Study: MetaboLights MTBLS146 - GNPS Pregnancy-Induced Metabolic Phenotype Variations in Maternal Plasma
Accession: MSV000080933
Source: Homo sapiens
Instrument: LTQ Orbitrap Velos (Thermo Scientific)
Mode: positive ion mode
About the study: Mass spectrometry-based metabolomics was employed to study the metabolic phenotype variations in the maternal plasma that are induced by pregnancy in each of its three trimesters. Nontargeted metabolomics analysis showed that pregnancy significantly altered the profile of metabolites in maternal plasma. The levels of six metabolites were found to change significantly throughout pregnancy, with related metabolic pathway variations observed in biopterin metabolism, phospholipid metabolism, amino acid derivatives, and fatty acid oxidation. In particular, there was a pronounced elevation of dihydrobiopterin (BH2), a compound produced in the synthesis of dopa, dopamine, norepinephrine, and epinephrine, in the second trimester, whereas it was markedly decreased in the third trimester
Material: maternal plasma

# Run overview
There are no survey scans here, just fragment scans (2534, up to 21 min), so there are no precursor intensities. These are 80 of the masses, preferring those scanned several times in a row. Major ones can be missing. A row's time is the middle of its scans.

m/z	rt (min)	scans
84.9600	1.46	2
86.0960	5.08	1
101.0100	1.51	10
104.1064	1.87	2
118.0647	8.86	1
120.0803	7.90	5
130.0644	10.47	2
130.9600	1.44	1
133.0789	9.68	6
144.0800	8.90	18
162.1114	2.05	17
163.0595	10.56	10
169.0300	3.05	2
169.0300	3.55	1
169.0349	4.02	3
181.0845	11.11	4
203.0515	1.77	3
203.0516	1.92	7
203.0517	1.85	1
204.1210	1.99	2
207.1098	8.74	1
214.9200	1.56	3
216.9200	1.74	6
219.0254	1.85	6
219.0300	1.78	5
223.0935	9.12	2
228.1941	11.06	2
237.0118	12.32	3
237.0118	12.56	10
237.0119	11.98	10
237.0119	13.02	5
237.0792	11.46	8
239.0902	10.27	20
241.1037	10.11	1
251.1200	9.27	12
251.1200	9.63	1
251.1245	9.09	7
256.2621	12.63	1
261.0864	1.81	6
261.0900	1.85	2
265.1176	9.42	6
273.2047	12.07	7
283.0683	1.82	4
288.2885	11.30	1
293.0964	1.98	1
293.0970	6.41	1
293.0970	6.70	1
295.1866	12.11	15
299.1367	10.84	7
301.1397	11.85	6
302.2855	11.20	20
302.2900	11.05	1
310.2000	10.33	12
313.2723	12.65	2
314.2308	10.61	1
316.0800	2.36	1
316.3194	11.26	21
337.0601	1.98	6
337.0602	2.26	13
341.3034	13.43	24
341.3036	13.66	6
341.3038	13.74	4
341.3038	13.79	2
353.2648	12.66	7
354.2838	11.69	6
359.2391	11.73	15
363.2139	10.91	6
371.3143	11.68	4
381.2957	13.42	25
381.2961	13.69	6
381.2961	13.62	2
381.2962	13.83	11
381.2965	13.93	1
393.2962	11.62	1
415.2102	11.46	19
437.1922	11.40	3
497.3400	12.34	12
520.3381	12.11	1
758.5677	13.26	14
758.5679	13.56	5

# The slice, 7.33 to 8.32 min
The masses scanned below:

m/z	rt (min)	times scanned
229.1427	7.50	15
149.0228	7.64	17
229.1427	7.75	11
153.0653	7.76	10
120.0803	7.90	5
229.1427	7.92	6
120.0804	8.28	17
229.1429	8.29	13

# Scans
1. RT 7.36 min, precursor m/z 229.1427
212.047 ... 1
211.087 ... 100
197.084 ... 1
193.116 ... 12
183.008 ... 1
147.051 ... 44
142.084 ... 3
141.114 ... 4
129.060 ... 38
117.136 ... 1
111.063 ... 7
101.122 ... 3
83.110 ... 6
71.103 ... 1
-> Ion formula probably C12H21O4+. A better scan would help confirm this. Much of the strong signal is not assigned to this ion.

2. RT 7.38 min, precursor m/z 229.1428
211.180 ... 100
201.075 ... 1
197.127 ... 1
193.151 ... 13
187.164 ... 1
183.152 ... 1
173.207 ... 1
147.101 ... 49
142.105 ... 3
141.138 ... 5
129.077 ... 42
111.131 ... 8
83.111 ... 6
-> Ion formula C12H21O4+; adduct and structure open. A better scan would help confirm this. Much of the strong signal is not assigned to this ion.

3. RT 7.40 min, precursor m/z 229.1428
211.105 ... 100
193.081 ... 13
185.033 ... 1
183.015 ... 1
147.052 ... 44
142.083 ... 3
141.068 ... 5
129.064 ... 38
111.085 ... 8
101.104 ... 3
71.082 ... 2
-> Ion formula probably C12H21O4+. A better scan would help confirm this. Much of the strong signal is not assigned to this ion.

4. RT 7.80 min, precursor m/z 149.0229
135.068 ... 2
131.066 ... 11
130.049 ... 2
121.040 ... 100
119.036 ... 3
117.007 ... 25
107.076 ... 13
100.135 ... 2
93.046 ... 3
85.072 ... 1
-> Ion formula probably C8H5O3+. A better scan would help confirm this. Much of the strong signal is not assigned to this ion.

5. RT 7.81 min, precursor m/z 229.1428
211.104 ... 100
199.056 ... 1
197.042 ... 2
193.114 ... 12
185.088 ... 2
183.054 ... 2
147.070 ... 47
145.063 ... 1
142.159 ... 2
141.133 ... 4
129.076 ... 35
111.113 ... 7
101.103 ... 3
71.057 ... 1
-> Ion formula probably C12H21O4+. A better scan would help confirm this. Much of the strong signal is not assigned to this ion.

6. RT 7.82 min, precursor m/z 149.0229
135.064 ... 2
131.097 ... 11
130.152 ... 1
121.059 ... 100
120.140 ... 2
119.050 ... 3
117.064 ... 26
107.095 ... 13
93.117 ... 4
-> Ion formula probably C8H5O3+. A better scan would help confirm this. Much of the strong signal is not assigned to this ion.

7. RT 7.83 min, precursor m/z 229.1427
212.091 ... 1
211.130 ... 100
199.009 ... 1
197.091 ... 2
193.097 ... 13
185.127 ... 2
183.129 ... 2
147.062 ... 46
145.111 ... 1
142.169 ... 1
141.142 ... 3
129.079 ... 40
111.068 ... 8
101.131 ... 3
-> Likely formula C12H20O4 ([M+H]+, ion C12H21O4+).

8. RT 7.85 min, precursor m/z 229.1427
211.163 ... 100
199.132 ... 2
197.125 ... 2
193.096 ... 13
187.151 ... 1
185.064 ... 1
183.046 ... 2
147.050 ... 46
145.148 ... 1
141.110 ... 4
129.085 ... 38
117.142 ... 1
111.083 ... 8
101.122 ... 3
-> Ion formula probably C12H21O4+. A better scan would help confirm this. Much of the strong signal is not assigned to this ion.

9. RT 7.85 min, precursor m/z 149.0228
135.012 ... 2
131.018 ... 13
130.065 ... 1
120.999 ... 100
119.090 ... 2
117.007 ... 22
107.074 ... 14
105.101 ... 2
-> Ion formula probably C8H5O3+. A better scan would help confirm this. Much of the strong signal is not assigned to this ion.

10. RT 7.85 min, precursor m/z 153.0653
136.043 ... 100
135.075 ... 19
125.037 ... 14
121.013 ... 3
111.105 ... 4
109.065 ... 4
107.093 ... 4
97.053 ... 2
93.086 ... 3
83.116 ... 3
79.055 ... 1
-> [M+H]+ of C7H8N2O2; best candidate, uncertain: N1-Methyl-4-pyridone-3-carboxamide, Cn1ccc(=O)c(C(N)=O)c1. Much of the strong signal is not assigned to this ion.

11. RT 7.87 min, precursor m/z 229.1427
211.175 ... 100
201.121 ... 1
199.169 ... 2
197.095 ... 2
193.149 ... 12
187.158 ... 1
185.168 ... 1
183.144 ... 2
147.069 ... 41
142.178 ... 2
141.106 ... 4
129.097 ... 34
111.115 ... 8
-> Ion formula C12H21O4+; adduct and structure open. A better scan would help confirm this. Much of the strong signal is not assigned to this ion.

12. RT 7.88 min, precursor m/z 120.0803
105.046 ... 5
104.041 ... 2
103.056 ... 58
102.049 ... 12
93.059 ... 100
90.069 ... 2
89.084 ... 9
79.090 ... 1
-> Ion formula probably C8H10N+.

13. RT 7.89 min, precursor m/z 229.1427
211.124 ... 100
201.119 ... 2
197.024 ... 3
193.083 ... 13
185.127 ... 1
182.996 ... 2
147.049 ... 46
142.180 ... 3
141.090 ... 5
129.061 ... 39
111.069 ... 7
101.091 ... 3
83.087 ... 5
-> Ion formula probably C12H21O4+. A better scan would help confirm this. Much of the strong signal is not assigned to this ion.

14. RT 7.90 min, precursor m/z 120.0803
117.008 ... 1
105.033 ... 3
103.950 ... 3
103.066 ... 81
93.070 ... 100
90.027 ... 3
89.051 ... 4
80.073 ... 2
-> Ion formula probably C8H10N+.

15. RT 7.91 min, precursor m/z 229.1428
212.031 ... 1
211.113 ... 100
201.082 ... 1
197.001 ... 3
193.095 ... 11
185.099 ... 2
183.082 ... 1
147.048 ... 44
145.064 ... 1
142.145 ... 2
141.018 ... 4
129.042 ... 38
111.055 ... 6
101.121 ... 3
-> Ion formula probably C12H21O4+. A better scan would help confirm this. Much of the strong signal is not assigned to this ion.

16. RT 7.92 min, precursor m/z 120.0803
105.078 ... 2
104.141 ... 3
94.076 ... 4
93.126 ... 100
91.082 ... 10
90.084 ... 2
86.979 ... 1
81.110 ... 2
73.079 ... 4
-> Ion formula probably C8H10N+. A better scan would help confirm this. Much of the strong signal is not assigned to this ion.

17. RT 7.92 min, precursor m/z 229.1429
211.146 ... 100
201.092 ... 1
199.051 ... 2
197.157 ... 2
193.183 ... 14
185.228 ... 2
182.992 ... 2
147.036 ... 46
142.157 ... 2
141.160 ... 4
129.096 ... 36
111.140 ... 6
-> Ion formula probably C12H21O4+. A better scan would help confirm this. Much of the strong signal is not assigned to this ion.

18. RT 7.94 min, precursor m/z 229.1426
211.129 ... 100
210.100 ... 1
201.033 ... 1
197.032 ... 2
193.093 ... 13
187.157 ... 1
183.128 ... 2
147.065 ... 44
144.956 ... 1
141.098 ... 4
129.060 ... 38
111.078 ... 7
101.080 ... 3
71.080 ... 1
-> Ion formula probably C12H21O4+. A better scan would help confirm this.

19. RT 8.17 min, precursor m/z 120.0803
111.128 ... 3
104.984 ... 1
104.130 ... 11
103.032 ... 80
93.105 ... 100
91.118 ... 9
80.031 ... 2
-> Ion formula probably C8H10N+. A better scan would help confirm this. Much of the strong signal is not assigned to this ion.

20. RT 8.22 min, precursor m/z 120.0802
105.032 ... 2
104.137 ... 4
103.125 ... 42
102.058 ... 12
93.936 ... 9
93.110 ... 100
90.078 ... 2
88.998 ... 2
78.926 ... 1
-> Ion formula probably C8H10N+. A better scan would help confirm this. Much of the strong signal is not assigned to this ion.

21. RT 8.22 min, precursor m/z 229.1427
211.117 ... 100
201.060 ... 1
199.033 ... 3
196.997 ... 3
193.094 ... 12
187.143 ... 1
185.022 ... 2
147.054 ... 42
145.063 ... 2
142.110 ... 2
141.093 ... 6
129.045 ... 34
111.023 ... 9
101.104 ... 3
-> Ion formula C12H21O4+; adduct and structure open. A better scan would help confirm this. Much of the strong signal is not assigned to this ion.

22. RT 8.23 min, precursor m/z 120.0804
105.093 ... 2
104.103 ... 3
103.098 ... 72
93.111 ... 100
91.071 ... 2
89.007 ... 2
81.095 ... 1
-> Ion formula probably C8H10N+. A better scan would help confirm this. Much of the strong signal is not assigned to this ion.

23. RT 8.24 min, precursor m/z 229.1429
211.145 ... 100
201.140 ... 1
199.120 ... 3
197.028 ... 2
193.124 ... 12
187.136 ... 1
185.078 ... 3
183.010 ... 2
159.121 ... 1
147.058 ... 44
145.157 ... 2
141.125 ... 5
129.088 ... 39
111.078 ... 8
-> Ion formula probably C12H21O4+. A better scan would help confirm this. Much of the strong signal is not assigned to this ion.

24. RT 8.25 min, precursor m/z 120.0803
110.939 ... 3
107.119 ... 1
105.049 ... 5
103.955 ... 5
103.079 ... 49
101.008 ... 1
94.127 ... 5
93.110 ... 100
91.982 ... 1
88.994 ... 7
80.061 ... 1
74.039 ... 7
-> Ion formula probably C8H10N+. A better scan would help confirm this. Much of the strong signal is not assigned to this ion.

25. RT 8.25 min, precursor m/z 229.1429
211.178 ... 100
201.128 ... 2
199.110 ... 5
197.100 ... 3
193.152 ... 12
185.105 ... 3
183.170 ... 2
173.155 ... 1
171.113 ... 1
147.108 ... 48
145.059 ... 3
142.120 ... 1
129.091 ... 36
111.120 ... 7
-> Ion formula probably C12H21O4+. A better scan would help confirm this. Much of the strong signal is not assigned to this ion.

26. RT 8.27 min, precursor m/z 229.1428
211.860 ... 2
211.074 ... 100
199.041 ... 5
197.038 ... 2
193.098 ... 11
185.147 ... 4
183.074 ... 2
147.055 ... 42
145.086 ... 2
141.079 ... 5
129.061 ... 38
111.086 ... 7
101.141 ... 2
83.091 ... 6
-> Ion formula C12H21O4+; adduct and structure open. A better scan would help confirm this. Much of the strong signal is not assigned to this ion.

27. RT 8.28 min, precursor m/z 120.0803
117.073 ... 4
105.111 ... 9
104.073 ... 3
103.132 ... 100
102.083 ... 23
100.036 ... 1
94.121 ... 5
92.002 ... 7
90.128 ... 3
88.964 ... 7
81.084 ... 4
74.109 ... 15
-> Ion formula probably C8H10N+. A better scan would help confirm this. Much of the strong signal is not assigned to this ion.

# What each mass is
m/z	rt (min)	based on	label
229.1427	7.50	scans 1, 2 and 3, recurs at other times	tentatively C12H21O4+ (the spectrum may be mixed) (perhaps background, or a peak's tail)
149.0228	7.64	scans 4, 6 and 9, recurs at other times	tentatively C8H5O3+ (the spectrum may be mixed) (perhaps background, or a peak's tail)
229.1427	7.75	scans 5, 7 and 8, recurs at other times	probably C12H20O4 [M+H]+ (perhaps background, or a peak's tail)
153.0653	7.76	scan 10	tentatively N1-Methyl-4-pyridone-3-carboxamide, C7H8N2O2 [M+H]+ (the spectrum may be mixed)
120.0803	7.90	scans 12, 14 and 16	tentatively C8H10N+
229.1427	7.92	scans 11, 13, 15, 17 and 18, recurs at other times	probably C12H21O4+ (the spectrum may be mixed) (perhaps background, or a peak's tail)
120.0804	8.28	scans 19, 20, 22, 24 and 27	tentatively C8H10N+ (the spectrum may be mixed)
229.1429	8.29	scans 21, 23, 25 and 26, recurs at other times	probably C12H21O4+ (the spectrum may be mixed) (perhaps background, or a peak's tail)